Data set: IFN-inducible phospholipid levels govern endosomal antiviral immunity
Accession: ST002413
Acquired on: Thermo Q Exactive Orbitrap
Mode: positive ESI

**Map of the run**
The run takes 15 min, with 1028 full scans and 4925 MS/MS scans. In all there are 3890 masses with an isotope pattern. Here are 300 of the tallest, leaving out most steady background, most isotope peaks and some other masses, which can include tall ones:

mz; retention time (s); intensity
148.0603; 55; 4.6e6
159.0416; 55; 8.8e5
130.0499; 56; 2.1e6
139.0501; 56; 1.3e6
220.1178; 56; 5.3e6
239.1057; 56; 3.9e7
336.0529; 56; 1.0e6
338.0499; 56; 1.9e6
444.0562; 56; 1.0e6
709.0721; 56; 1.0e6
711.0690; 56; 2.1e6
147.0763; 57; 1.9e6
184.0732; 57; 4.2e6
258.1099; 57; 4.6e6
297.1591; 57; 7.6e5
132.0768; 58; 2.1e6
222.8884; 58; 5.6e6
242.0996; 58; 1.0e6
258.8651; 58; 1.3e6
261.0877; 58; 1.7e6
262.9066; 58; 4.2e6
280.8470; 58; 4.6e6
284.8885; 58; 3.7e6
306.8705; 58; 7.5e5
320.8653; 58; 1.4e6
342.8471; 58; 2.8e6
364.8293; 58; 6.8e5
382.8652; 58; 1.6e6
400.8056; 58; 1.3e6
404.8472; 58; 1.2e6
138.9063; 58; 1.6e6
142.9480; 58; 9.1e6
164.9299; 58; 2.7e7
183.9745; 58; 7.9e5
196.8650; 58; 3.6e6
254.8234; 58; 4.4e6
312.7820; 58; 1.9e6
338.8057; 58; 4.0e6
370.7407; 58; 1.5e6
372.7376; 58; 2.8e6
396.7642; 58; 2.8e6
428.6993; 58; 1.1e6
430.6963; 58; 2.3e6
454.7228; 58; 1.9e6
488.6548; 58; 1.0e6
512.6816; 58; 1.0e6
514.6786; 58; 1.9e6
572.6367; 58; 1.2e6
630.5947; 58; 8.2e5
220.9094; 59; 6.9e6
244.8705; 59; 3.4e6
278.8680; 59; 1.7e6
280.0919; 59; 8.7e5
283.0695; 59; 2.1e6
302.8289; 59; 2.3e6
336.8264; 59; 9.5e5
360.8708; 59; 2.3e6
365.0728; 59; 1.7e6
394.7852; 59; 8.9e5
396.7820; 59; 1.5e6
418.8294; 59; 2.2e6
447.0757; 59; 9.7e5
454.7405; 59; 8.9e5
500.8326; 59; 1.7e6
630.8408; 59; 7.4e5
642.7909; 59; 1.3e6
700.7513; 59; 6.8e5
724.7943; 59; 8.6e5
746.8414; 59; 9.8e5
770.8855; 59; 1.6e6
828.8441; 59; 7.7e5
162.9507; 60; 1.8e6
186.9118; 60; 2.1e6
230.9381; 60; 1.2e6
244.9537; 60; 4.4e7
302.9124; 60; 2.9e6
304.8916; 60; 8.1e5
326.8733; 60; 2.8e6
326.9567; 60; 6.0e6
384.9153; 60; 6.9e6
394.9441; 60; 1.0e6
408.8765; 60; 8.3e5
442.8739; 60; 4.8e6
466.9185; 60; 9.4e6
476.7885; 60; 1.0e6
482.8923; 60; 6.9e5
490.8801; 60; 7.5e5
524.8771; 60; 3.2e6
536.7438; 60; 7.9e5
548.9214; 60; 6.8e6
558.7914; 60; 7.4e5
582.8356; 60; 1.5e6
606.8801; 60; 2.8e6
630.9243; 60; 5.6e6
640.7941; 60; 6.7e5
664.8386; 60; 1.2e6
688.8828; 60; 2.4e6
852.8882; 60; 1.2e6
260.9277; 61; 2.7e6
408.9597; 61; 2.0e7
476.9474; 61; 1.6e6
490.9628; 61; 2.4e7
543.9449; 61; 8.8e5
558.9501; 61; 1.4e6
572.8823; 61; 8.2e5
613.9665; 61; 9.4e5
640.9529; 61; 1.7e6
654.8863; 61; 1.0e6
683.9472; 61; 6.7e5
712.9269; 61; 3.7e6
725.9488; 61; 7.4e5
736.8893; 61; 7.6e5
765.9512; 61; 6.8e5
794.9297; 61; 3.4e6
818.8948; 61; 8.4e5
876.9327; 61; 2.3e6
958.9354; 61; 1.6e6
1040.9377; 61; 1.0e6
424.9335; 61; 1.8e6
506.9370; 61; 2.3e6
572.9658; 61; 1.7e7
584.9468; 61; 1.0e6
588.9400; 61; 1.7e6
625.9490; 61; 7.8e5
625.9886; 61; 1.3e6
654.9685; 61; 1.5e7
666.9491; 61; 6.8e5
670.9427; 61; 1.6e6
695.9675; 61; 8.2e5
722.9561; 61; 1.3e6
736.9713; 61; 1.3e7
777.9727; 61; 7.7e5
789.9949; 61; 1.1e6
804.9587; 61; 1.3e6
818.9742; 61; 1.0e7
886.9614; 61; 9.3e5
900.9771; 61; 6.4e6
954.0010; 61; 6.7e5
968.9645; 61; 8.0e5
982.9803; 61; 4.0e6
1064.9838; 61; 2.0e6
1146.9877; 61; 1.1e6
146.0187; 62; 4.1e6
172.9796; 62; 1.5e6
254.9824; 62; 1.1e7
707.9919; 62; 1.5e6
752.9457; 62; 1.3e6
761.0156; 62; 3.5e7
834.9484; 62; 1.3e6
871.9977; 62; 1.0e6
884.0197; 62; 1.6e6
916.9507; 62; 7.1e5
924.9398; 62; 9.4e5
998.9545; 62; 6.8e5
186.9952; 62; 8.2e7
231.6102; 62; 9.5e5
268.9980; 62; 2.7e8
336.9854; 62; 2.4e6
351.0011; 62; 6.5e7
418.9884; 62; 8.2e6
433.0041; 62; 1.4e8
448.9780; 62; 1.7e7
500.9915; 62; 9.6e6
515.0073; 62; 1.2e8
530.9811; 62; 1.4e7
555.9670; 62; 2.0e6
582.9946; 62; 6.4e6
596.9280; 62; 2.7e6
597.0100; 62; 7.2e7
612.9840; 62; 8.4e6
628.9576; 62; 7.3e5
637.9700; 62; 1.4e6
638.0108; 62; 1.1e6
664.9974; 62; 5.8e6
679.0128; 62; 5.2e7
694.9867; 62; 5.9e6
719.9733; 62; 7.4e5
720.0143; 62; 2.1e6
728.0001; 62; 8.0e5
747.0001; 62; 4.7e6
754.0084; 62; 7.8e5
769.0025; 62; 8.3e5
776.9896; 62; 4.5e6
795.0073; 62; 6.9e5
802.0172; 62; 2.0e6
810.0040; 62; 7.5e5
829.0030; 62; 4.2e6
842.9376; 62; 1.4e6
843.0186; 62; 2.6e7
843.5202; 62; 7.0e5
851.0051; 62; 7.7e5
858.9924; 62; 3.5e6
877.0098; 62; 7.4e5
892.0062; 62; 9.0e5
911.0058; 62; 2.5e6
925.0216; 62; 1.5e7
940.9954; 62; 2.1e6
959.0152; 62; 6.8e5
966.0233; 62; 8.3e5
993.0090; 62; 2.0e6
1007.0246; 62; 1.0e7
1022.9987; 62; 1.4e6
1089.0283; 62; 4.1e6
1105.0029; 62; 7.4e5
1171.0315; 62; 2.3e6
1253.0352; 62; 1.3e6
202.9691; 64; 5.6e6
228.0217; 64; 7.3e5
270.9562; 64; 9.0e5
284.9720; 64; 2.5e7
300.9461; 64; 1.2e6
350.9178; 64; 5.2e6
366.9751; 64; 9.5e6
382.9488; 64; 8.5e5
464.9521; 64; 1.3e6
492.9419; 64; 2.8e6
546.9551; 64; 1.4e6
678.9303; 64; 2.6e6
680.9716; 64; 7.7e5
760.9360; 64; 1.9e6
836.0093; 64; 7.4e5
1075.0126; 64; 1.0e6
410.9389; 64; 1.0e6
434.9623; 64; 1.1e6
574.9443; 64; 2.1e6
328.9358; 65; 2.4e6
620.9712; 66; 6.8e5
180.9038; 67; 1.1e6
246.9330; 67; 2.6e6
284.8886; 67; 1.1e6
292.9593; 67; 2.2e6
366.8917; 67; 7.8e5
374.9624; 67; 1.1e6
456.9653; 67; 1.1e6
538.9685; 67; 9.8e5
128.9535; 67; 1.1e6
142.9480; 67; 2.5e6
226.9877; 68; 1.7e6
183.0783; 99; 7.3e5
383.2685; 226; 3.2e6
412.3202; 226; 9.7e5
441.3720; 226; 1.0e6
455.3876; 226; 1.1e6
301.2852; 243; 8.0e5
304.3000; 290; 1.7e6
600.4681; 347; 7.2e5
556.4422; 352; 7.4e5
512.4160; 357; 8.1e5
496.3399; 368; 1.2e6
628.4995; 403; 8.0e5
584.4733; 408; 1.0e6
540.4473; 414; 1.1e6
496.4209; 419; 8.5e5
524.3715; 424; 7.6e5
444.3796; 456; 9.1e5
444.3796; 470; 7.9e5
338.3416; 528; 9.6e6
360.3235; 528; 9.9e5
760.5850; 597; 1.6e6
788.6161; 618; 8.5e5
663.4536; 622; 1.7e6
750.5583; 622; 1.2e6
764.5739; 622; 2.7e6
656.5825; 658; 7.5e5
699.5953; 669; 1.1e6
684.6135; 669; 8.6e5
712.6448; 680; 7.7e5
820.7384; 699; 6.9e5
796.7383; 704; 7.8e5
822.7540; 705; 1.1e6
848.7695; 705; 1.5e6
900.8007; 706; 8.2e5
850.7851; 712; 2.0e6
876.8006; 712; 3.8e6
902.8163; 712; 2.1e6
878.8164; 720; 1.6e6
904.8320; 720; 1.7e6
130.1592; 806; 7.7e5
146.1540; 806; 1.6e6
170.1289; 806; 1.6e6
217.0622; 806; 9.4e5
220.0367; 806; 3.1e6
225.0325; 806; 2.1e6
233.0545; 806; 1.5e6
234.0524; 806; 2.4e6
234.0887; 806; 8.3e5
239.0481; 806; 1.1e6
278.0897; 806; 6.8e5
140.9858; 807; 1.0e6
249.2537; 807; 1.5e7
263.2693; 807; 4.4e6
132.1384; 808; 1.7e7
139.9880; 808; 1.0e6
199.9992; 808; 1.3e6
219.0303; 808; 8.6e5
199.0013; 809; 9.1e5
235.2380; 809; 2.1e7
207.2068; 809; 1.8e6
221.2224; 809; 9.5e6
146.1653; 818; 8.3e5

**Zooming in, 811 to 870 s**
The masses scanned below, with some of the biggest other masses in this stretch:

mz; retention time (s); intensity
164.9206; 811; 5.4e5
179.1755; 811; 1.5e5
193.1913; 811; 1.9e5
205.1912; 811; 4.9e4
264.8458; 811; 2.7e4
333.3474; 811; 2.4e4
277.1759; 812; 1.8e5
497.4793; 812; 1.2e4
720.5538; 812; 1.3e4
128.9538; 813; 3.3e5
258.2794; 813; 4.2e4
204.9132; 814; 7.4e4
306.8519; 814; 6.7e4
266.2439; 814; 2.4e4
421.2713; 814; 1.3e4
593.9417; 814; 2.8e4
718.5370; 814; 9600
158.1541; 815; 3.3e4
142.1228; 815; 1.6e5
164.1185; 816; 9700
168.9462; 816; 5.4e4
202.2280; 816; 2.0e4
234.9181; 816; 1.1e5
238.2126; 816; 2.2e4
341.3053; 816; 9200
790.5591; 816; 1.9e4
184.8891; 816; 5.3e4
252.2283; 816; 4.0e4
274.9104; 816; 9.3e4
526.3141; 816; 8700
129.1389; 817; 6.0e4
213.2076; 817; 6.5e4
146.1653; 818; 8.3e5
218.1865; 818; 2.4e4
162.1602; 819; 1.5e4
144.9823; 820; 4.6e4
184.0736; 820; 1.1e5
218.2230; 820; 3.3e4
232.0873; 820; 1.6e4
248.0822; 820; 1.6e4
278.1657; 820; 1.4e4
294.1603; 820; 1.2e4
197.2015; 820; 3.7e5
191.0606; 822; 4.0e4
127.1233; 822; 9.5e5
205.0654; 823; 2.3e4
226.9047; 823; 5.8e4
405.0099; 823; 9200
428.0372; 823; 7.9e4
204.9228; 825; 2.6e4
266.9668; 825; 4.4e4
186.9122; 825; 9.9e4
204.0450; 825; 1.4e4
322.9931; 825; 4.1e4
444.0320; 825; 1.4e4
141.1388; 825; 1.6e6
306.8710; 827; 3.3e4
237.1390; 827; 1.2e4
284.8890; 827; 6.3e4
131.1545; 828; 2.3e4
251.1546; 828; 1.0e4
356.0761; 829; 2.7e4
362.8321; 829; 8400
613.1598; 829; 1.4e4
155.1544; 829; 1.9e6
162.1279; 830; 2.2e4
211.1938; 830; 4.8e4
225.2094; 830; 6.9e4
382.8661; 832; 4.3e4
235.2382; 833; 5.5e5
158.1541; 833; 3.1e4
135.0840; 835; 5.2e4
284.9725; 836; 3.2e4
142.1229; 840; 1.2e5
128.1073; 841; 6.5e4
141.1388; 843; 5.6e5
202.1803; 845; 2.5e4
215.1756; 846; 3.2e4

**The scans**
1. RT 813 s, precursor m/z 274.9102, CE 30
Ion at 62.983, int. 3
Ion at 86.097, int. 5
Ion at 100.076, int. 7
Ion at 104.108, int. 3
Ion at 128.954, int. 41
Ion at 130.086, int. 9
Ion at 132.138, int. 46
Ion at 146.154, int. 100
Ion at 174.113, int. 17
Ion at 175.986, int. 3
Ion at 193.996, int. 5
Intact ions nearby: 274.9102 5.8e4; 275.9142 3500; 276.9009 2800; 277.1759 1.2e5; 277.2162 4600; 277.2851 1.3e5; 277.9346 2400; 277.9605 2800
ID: Unassigned.

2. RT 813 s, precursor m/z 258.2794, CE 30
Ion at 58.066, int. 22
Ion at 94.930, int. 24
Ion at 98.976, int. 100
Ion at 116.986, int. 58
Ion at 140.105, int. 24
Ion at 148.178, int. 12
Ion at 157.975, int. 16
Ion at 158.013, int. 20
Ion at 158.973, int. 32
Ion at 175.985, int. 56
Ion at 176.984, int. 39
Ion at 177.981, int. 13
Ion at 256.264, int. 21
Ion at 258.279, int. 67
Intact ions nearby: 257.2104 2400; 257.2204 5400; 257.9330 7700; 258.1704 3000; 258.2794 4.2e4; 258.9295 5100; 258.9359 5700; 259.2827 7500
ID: Best ion formula, uncertain: C16H36NO+. This scan alone may not settle the call. Some main peaks are unassigned, so the spectrum may be mixed.

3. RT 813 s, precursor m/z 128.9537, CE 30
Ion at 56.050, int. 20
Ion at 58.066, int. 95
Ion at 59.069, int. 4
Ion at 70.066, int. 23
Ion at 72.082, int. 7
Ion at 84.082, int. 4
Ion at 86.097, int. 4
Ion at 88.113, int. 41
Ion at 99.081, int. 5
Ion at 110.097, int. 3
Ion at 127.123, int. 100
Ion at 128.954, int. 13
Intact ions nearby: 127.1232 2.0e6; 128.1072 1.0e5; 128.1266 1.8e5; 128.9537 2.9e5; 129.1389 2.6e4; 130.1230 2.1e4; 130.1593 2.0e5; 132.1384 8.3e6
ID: No confident match or formula.

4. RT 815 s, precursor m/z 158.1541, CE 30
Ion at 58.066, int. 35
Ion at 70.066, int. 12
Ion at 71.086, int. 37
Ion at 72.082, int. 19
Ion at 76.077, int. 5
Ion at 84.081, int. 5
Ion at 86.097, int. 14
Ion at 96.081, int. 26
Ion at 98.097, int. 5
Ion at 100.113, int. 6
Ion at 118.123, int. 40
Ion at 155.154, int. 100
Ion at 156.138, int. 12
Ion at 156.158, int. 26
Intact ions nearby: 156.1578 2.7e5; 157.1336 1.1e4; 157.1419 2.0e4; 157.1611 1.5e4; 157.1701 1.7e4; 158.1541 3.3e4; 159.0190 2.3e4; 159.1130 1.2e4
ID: C9H20NO+; most likely C9H19NO as [M+H]+. No structure assigned.
Assigned peaks: 58.066 C3H8N+ | 70.066 C4H8N+ | 71.086 C5H11+ | 72.082 C4H10N+ | 76.077 C3H10NO+ | 84.081 C5H10N+ | 86.097 C5H12N+ | 96.081 C6H10N+ | 98.097 C6H12N+ | 100.113 C6H14N+ | 118.123 C6H16NO+

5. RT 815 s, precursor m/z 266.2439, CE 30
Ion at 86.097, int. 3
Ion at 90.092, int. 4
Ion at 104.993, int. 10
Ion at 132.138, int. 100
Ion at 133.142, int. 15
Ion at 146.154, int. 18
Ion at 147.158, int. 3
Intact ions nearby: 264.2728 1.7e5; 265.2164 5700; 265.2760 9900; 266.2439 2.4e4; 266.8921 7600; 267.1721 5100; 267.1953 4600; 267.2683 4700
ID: Fragments with one fitting formula: 146.154 C8H20NO+, 132.138 C7H18NO+.

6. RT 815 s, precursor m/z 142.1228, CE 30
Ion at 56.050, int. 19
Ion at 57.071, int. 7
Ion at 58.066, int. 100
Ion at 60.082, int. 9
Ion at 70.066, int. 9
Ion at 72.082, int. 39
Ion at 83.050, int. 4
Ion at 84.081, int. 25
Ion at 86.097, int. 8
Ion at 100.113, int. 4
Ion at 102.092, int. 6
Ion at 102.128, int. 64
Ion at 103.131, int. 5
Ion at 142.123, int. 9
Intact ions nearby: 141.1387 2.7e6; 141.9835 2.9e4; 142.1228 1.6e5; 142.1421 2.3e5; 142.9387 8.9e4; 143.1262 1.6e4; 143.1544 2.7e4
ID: C8H16NO+; most likely C8H15NO as [M+H]+. No structure assigned. The spectrum may be mixed.
Assigned peaks: 56.050 C3H6N+ | 57.071 C4H9+ | 58.066 C3H8N+ | 60.082 C3H10N+ | 70.066 C4H8N+ | 72.082 C4H10N+ | 83.050 C5H7O+ | 84.081 C5H10N+ | 86.097 C5H12N+ | 100.113 C6H14N+ | 102.092 C5H12NO+ | 142.123 C8H16NO+ precursor

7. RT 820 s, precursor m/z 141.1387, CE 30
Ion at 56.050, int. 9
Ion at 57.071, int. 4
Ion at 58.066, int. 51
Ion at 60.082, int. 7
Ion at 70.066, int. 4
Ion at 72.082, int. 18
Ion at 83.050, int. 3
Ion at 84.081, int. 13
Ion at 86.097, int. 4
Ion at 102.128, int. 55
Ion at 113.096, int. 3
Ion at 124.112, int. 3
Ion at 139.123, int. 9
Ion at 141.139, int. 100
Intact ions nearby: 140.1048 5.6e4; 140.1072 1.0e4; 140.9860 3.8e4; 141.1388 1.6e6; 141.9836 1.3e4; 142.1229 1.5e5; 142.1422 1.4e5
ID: C8H17N2+; most likely C8H16N2 as [M+H]+. No structure assigned.
Assigned peaks: 56.050 C3H6N+ | 57.071 C4H9+ | 58.066 C3H8N+ | 60.082 C3H10N+ | 70.066 C4H8N+ | 72.082 C4H10N+ | 84.081 C5H10N+ | 86.097 C5H12N+ | 102.128 C6H16N+ | 124.112 C8H14N+ | 141.139 C8H17N2+ precursor

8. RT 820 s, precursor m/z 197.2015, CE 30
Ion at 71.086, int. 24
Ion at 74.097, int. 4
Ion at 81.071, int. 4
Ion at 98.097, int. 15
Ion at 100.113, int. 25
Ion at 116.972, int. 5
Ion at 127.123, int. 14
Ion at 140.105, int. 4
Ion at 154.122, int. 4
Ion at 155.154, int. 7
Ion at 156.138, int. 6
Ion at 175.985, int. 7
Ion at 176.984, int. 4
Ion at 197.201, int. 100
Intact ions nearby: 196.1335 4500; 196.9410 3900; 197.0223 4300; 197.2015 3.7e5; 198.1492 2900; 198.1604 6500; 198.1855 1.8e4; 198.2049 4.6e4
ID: C12H25N2+; most likely C12H24N2 as [M+H]+. No structure assigned.
Assigned peaks: 71.086 C5H11+ | 74.097 C4H12N+ | 81.071 C6H9+ | 98.097 C6H12N+ | 100.113 C6H14N+ | 127.123 C7H15N2+ | 155.154 C9H19N2+ | 197.201 C12H25N2+ precursor

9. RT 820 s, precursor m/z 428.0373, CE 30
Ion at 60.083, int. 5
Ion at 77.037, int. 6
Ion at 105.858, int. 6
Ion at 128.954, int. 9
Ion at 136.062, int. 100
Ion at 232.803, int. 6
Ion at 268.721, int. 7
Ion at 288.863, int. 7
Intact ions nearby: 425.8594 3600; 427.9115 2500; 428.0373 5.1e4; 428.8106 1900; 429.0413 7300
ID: C10H16N5O10P2+; most likely C10H15N5O10P2 as [M+H]+. No structure assigned.

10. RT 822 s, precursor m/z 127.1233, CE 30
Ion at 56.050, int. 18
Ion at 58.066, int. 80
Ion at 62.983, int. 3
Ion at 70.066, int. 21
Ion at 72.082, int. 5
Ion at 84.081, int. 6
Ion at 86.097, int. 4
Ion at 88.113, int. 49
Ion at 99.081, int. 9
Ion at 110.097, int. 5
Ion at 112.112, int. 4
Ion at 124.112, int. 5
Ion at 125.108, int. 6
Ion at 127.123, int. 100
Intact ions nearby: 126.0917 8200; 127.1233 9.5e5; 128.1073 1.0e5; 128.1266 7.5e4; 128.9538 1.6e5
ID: C7H15N2+; most likely C7H14N2 as [M+H]+. No structure assigned.
Assigned peaks: 56.050 C3H6N+ | 58.066 C3H8N+ | 70.066 C4H8N+ | 72.082 C4H10N+ | 84.081 C5H10N+ | 86.097 C5H12N+ | 88.113 C5H14N+ | 110.097 C7H12N+ | 127.123 C7H15N2+ precursor

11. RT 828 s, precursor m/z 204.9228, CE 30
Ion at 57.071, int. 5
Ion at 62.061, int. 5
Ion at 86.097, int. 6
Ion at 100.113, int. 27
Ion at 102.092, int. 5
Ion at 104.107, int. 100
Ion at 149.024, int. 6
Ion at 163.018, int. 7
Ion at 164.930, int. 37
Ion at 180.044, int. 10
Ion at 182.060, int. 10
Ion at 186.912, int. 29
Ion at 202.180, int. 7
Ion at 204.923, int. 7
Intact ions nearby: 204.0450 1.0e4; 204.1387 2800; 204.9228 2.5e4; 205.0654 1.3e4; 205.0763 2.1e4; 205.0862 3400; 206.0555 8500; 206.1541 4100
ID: Not annotated. The spectrum may be mixed.

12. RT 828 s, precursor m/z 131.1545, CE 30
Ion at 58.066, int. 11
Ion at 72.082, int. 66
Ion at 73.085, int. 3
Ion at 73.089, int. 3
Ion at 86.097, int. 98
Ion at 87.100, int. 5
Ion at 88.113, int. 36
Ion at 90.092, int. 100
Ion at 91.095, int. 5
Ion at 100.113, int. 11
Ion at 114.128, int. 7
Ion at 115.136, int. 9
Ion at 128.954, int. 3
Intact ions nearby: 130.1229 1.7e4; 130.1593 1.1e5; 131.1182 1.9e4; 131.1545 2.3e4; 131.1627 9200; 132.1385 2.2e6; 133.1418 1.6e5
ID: Losses from the precursor: C2H7N to 86.097, C3H9N to 72.082. Fragments with one fitting formula: 114.128 C7H16N+, 100.113 C6H14N+, 88.113 C5H14N+, 86.097 C5H12N+, 72.082 C4H10N+. The spectrum may be mixed.

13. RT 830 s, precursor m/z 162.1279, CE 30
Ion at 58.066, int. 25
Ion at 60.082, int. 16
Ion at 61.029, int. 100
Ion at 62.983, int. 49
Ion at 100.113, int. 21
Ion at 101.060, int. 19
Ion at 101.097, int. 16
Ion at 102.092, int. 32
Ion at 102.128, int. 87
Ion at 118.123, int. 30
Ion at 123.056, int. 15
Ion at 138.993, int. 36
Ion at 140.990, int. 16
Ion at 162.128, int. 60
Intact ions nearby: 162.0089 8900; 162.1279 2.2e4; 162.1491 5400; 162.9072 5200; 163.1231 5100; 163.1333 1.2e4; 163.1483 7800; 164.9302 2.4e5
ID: No annotation. The spectrum may be mixed.

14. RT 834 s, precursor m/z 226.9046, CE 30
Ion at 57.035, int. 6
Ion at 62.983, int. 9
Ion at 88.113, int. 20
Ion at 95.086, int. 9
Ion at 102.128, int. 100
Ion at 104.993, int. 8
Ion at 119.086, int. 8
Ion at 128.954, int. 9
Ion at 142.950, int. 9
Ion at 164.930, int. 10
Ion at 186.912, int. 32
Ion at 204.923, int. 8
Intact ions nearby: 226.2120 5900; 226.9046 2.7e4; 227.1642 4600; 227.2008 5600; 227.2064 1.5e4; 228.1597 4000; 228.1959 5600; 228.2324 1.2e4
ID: Not annotated. The spectrum may be mixed.

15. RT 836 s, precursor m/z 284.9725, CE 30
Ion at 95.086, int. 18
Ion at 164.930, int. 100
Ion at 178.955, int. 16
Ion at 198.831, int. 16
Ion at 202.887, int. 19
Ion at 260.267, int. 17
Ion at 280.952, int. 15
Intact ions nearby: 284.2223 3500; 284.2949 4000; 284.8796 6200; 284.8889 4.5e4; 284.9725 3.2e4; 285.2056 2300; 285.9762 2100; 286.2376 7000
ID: Reads as inorganic or metal-containing ion. The spectrum may be mixed.

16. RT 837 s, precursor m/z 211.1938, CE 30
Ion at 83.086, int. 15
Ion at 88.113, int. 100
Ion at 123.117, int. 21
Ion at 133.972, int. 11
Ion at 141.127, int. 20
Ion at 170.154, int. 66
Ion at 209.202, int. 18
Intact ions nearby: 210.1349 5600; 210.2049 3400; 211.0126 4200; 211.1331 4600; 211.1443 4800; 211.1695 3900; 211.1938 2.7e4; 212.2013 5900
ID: Fragments with one fitting formula: 88.113 C5H14N+.

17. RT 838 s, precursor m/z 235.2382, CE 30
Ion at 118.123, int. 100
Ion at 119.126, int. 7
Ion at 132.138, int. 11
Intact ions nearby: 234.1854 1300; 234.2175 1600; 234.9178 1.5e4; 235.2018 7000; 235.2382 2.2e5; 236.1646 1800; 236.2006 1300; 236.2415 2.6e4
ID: Best ion formula, uncertain: C12H31N2O2+. The call may need more than this one scan.
Assigned peaks: 118.123 C6H16NO+ | 132.138 C7H18NO+

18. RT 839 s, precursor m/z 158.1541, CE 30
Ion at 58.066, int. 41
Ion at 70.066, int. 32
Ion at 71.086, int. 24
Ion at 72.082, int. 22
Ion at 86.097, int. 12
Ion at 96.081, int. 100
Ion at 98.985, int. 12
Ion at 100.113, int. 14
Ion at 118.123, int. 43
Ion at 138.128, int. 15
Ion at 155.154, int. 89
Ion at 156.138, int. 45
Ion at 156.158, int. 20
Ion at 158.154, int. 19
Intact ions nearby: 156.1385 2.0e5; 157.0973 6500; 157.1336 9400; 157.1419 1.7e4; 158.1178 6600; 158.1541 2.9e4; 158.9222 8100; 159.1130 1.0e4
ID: C9H20NO+; most likely C9H19NO as [M+H]+. No structure assigned.
Assigned peaks: 58.066 C3H8N+ | 70.066 C4H8N+ | 71.086 C5H11+ | 72.082 C4H10N+ | 86.097 C5H12N+ | 96.081 C6H10N+ | 100.113 C6H14N+ | 118.123 C6H16NO+ | 158.154 C9H20NO+ precursor

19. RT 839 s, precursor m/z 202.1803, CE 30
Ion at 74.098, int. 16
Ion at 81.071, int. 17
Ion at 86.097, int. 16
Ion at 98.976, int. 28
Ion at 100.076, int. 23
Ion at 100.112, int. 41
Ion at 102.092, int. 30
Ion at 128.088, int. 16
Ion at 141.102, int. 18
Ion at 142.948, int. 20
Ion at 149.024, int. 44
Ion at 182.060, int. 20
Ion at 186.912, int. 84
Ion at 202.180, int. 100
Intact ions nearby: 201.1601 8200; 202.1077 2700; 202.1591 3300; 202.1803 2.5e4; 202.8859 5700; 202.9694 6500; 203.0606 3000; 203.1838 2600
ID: Best ion formula, uncertain: C11H24NO2+.

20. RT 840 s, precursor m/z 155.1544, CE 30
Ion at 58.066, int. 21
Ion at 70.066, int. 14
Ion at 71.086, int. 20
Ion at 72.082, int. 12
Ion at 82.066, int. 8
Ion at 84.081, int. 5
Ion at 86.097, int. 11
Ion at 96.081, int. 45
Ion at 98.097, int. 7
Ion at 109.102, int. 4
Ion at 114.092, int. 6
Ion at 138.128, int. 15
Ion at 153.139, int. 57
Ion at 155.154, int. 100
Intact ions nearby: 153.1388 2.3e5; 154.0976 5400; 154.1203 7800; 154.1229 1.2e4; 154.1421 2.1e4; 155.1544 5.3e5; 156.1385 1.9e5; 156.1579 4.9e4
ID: Ion formula C9H19N2+; adduct and structure open.
Assigned peaks: 58.066 C3H8N+ | 70.066 C4H8N+ | 71.086 C5H11+ | 72.082 C4H10N+ | 82.066 C5H8N+ | 84.081 C5H10N+ | 86.097 C5H12N+ | 96.081 C6H10N+ | 98.097 C6H12N+ | 109.102 C8H13+ | 138.128 C9H16N+ | 155.154 C9H19N2+ precursor

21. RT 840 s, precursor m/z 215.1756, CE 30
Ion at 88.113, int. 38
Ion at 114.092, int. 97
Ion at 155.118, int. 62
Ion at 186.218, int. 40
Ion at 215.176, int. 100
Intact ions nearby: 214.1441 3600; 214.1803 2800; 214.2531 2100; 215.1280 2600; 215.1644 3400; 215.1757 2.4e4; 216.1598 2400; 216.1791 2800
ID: C11H23N2O2+; most likely C11H22N2O2 as [M+H]+. No structure assigned.
Assigned peaks: 88.113 C5H14N+ | 114.092 C6H12NO+ | 155.118 C8H15N2O+ | 215.176 C11H23N2O2+ precursor

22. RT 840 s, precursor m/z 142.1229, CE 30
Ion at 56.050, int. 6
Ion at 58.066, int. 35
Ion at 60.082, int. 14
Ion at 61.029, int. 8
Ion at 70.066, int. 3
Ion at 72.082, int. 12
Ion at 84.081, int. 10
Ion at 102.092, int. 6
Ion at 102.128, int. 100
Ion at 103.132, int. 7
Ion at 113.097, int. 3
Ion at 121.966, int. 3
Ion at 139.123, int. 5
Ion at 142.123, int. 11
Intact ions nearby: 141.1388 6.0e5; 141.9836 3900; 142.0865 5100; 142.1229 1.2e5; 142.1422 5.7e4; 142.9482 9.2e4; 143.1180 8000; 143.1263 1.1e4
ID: C8H16NO+; most likely C8H15NO as [M+H]+. No structure assigned.
Assigned peaks: 56.050 C3H6N+ | 58.066 C3H8N+ | 60.082 C3H10N+ | 72.082 C4H10N+ | 84.081 C5H10N+ | 102.092 C5H12NO+ | 142.123 C8H16NO+ precursor

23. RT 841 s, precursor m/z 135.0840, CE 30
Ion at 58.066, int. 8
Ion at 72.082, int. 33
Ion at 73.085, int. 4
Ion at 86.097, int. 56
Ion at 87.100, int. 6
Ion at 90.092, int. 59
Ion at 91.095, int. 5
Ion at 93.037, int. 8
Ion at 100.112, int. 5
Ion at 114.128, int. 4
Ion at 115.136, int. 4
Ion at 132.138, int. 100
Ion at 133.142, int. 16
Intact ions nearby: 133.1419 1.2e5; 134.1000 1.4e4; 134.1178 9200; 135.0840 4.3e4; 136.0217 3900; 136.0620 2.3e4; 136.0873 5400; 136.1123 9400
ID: No annotation.

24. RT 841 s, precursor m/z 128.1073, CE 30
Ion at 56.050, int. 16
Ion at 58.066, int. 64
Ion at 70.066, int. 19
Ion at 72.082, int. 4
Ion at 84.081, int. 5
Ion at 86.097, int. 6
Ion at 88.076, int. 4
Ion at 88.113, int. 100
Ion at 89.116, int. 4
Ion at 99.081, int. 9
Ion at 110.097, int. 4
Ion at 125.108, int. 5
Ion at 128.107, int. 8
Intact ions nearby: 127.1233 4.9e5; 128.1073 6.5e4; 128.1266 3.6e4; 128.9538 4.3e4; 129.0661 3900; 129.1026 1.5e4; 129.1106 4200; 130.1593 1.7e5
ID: C7H14NO+; most likely C7H13NO as [M+H]+. No structure assigned.
Assigned peaks: 56.050 C3H6N+ | 58.066 C3H8N+ | 70.066 C4H8N+ | 84.081 C5H10N+ | 86.097 C5H12N+ | 88.076 C4H10NO+ | 99.081 C6H11O+ | 110.097 C7H12N+ | 128.107 C7H14NO+ precursor

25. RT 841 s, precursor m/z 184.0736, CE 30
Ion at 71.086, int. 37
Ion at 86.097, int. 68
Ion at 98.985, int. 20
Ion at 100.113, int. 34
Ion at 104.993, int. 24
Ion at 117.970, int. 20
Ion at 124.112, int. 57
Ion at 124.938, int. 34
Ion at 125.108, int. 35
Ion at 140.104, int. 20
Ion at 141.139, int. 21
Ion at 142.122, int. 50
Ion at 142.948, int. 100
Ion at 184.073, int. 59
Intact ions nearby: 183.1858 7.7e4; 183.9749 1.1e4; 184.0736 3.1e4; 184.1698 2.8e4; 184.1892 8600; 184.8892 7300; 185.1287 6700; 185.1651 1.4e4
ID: Losses from the precursor: H3PO4 to 86.097. Fragments with one fitting formula: 100.113 C6H14N+, 86.097 C5H12N+, 71.086 C5H11+. The spectrum may be mixed.

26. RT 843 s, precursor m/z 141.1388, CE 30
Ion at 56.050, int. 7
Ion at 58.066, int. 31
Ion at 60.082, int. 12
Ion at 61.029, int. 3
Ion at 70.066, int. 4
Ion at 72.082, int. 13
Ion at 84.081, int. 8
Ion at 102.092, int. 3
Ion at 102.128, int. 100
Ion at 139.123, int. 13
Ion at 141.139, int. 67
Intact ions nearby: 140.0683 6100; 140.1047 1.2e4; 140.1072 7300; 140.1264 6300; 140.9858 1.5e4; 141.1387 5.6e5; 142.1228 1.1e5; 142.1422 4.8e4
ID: C8H17N2+; most likely C8H16N2 as [M+H]+. No structure assigned.
Assigned peaks: 56.050 C3H6N+ | 58.066 C3H8N+ | 60.082 C3H10N+ | 70.066 C4H8N+ | 72.082 C4H10N+ | 84.081 C5H10N+ | 102.128 C6H16N+ | 141.139 C8H17N2+ precursor

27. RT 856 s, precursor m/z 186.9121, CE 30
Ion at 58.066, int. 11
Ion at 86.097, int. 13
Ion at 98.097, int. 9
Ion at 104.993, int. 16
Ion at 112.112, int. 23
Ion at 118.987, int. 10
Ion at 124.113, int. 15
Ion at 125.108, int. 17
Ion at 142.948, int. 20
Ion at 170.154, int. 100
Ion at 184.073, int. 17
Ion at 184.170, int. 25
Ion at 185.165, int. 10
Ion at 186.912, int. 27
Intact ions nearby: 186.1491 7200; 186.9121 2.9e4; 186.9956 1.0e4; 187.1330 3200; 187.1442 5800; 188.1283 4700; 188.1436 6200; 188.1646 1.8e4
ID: Unassigned. The spectrum may be mixed.

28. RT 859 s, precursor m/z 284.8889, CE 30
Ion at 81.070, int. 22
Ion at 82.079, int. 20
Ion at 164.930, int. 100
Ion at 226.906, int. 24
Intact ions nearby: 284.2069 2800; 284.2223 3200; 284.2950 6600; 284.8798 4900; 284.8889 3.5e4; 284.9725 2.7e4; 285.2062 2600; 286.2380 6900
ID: Reads as inorganic or metal-containing ion. The spectrum may be mixed.

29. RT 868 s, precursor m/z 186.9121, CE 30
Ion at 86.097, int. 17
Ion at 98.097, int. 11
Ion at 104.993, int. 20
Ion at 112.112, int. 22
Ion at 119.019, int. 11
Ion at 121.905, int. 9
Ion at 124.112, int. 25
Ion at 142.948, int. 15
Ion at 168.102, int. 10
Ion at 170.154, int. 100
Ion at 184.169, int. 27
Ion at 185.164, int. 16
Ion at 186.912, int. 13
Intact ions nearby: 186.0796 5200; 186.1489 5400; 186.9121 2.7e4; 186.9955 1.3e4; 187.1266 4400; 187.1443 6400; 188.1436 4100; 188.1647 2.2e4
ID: Unassigned. The spectrum may be mixed.

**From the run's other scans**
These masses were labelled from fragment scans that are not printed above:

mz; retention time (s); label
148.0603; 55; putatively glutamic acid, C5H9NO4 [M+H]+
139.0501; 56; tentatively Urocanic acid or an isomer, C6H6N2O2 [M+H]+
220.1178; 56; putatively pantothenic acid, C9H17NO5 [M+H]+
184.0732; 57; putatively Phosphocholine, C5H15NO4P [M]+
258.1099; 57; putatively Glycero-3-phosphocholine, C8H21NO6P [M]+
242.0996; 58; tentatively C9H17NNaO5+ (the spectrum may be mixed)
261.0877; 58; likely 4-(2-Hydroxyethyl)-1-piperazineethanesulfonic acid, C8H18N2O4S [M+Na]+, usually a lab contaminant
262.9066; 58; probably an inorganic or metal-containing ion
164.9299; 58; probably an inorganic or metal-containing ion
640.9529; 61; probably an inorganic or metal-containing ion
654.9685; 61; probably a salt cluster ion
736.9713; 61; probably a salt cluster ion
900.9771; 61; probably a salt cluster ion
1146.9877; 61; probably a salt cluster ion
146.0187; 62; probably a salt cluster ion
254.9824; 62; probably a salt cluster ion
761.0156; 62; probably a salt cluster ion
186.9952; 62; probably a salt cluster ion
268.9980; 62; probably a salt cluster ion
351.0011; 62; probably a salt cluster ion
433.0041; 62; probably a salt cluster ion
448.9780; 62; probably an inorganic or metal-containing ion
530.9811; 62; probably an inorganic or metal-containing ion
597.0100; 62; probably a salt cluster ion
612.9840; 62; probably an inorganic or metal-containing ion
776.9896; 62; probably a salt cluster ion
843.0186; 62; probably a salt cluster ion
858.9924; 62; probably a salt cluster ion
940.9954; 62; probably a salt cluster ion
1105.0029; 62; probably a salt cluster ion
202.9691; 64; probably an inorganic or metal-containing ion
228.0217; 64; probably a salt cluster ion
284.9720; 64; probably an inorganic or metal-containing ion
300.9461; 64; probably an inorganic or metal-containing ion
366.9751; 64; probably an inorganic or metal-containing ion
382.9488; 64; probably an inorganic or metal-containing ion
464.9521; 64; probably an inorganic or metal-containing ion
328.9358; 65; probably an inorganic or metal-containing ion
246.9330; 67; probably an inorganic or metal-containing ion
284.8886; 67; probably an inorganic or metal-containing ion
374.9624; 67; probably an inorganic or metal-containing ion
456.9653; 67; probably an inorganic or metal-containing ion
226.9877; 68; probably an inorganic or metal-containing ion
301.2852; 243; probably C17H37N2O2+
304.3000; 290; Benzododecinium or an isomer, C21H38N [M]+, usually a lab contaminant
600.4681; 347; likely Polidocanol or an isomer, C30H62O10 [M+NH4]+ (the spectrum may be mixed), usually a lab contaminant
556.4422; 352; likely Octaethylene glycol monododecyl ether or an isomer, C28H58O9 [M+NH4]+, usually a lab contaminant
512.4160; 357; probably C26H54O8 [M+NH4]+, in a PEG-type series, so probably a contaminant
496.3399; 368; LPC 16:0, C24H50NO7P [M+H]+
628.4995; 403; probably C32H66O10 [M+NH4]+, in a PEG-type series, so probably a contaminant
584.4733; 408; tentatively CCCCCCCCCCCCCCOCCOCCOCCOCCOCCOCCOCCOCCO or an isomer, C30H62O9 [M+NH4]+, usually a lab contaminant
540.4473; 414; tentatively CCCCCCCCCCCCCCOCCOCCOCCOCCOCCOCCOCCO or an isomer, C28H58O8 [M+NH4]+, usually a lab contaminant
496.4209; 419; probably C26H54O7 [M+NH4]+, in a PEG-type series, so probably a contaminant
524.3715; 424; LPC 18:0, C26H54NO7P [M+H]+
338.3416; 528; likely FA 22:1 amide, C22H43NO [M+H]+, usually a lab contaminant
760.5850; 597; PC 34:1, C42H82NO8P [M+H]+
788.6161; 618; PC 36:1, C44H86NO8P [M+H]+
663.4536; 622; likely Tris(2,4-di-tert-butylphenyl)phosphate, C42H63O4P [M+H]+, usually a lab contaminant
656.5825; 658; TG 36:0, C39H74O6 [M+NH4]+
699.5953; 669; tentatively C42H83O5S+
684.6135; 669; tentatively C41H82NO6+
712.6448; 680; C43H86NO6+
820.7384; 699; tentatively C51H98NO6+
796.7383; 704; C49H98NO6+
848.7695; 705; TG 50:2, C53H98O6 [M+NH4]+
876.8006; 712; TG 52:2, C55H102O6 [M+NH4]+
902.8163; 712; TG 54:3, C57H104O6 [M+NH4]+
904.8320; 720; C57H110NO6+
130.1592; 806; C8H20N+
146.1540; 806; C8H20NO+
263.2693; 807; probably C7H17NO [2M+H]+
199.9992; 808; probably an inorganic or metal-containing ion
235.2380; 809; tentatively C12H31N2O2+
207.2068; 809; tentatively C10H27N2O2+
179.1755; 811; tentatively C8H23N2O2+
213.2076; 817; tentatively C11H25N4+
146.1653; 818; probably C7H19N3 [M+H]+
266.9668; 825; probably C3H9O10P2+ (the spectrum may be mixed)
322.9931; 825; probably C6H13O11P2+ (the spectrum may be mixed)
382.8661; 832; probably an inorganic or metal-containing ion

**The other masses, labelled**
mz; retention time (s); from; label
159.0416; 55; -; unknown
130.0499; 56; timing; probably [M+H-H2O]+ of the molecule that gives 148.0603 (putatively glutamic acid)
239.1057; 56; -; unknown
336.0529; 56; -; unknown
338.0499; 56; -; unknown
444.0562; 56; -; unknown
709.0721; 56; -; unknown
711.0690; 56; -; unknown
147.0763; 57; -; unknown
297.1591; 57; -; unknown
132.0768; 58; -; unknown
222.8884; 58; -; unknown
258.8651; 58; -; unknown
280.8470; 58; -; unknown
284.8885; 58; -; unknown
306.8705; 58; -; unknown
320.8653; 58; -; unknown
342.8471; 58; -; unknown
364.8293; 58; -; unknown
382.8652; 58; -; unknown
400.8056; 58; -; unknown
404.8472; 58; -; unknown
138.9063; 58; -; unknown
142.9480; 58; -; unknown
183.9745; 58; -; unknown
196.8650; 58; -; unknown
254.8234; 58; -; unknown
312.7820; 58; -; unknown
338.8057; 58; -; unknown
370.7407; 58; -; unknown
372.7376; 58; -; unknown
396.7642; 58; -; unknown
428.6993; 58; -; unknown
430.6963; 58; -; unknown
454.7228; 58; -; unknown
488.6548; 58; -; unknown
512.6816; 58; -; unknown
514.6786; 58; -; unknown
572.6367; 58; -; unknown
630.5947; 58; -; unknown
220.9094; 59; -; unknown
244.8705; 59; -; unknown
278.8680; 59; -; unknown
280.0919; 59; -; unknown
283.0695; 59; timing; probably [M+2Na-H]+ of the molecule that gives 261.0877 (C8H18N2O4S), usually a lab contaminant
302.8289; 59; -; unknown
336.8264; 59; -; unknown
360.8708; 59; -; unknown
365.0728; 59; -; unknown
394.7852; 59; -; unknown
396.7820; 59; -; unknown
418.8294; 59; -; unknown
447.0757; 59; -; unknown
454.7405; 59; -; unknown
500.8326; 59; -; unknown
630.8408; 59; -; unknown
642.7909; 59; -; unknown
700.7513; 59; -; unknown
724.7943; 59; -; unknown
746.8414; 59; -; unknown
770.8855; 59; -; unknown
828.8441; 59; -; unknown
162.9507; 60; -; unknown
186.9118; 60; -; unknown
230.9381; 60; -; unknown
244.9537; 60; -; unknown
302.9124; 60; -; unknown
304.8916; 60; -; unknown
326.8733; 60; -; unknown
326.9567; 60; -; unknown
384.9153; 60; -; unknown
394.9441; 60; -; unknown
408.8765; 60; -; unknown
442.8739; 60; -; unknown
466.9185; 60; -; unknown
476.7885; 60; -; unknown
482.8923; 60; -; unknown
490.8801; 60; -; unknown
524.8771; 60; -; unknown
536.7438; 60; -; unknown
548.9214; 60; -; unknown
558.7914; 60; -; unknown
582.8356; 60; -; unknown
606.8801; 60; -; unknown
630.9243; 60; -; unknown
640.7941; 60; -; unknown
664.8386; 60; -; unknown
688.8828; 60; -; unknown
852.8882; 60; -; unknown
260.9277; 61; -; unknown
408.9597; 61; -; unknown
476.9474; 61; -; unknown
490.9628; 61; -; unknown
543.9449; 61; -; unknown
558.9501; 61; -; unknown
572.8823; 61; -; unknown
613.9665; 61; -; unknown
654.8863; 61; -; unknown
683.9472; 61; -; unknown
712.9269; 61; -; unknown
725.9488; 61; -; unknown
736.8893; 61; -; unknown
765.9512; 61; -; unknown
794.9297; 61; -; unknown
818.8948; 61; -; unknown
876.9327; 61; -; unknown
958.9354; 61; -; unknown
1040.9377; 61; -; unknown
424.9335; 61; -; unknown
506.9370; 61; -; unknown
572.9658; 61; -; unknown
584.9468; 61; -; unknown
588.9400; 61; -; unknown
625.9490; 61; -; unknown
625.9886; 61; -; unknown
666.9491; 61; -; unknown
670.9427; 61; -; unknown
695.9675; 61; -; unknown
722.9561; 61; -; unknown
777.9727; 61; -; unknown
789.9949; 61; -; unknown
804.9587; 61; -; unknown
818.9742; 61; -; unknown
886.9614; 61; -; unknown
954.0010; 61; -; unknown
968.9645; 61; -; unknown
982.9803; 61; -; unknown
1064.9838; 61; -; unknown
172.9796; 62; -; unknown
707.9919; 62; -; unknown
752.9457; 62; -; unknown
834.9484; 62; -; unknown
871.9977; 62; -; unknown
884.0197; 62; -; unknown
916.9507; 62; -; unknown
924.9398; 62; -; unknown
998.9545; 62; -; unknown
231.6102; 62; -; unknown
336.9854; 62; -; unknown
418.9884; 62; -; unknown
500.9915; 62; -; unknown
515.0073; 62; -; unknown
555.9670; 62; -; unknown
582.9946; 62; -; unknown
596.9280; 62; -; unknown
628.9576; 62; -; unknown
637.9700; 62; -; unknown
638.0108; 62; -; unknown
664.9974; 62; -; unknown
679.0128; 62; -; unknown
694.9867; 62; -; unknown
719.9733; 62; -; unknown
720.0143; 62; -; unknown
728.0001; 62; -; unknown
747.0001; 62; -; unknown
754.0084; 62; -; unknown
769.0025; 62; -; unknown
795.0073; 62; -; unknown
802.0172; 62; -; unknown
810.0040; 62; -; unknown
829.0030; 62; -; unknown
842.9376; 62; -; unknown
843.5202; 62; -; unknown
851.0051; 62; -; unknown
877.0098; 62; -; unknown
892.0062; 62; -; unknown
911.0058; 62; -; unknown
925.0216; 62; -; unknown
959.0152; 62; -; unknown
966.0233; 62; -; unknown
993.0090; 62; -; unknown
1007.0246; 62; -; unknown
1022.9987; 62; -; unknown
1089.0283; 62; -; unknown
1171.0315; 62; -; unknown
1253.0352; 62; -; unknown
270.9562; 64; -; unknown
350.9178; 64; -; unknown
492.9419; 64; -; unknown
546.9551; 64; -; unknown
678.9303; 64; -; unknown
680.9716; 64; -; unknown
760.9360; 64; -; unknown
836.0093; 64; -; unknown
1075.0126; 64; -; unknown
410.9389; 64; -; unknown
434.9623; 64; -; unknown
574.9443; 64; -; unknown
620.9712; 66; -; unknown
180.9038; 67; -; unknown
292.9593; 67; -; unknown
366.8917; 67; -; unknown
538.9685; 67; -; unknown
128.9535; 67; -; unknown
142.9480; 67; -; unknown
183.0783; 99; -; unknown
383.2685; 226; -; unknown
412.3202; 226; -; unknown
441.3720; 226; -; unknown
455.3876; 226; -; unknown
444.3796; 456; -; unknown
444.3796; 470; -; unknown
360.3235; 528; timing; probably [M+Na]+ of the molecule that gives 338.3416 (likely FA 22:1 amide), usually a lab contaminant
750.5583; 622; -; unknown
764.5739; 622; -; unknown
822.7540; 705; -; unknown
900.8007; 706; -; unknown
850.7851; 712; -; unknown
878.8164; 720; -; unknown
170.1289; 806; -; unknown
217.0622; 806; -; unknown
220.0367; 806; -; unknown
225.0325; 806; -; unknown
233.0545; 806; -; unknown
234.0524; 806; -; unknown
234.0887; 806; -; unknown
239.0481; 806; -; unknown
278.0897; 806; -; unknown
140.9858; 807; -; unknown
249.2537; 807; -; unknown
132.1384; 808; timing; probably [M+H]+ of the molecule that gives 263.2693 (C7H17NO)
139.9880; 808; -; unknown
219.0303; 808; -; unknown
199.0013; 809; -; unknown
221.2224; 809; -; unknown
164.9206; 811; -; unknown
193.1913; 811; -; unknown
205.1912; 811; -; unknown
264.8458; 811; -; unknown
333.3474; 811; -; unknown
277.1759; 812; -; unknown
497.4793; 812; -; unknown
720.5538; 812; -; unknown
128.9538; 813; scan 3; unknown
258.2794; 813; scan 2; tentatively C16H36NO+ (the spectrum may be mixed)
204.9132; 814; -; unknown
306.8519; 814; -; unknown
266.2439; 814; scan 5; unknown
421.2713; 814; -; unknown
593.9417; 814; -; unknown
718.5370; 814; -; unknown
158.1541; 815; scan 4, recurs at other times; probably C9H19NO [M+H]+ (perhaps background, or a peak's tail)
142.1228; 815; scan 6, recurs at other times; probably C8H15NO [M+H]+ (the spectrum may be mixed) (perhaps background, or a peak's tail)
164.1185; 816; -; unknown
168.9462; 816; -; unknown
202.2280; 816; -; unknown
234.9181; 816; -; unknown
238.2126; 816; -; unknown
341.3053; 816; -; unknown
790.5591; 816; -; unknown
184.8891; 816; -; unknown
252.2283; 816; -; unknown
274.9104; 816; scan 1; unknown
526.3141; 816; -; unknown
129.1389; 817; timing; probably [M+H-NH3]+ of the molecule that gives 146.1653 (C7H19N3)
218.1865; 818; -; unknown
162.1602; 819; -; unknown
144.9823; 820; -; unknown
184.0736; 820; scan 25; unknown
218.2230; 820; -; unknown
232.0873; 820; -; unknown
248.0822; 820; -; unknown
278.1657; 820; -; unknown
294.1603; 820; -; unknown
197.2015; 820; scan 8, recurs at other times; probably C12H24N2 [M+H]+ (perhaps background, or a peak's tail)
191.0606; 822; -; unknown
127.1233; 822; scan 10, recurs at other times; probably C7H14N2 [M+H]+ (perhaps background, or a peak's tail)
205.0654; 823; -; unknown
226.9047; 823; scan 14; unknown
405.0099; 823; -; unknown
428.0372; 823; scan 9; probably C10H15N5O10P2 [M+H]+
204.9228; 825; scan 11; unknown
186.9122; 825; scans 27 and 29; unknown
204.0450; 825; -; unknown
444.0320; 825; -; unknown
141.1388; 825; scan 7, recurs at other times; probably C8H16N2 [M+H]+ (perhaps background, or a peak's tail)
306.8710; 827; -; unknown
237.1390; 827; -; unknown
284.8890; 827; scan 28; probably an inorganic or metal-containing ion
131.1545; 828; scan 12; unknown
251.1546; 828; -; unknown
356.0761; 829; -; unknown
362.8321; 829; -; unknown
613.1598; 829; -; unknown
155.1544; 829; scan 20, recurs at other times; C9H19N2+ (perhaps background, or a peak's tail)
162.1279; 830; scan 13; unknown
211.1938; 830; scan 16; unknown
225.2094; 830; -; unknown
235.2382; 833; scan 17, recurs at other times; tentatively C12H31N2O2+ (perhaps background, or a peak's tail)
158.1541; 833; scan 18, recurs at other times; probably C9H19NO [M+H]+ (perhaps background, or a peak's tail)
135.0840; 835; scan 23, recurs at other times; unknown (perhaps background, or a peak's tail)
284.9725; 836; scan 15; probably an inorganic or metal-containing ion
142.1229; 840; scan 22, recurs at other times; probably C8H15NO [M+H]+ (perhaps background, or a peak's tail)
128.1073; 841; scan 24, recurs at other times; probably C7H13NO [M+H]+ (perhaps background, or a peak's tail)
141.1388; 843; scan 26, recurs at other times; probably C8H16N2 [M+H]+ (perhaps background, or a peak's tail)
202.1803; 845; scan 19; tentatively C11H24NO2+
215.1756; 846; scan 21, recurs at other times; probably C11H22N2O2 [M+H]+ (perhaps background, or a peak's tail)

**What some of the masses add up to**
- At 55 s, 2 masses probably come from one molecule, putatively glutamic acid (C5H9NO4): 148.0603 [M+H]+ and 130.0499 [M+H-H2O]+.
- At 58 s, 2 masses probably come from one molecule, likely 4-(2-Hydroxyethyl)-1-piperazineethanesulfonic acid (C8H18N2O4S), usually a lab contaminant: 261.0877 [M+Na]+ and 283.0695 [M+2Na-H]+.
- At 528 s, 2 masses probably come from one molecule, likely FA 22:1 amide (C22H43NO), usually a lab contaminant: 338.3416 [M+H]+ and 360.3235 [M+Na]+.
- At 807 s, 2 masses probably come from one molecule, C7H17NO: 263.2693 [2M+H]+ and 132.1384 [M+H]+.
- At 818 s, 2 masses probably come from one molecule, C7H19N3: 146.1653 [M+H]+ and 129.1389 [M+H-NH3]+.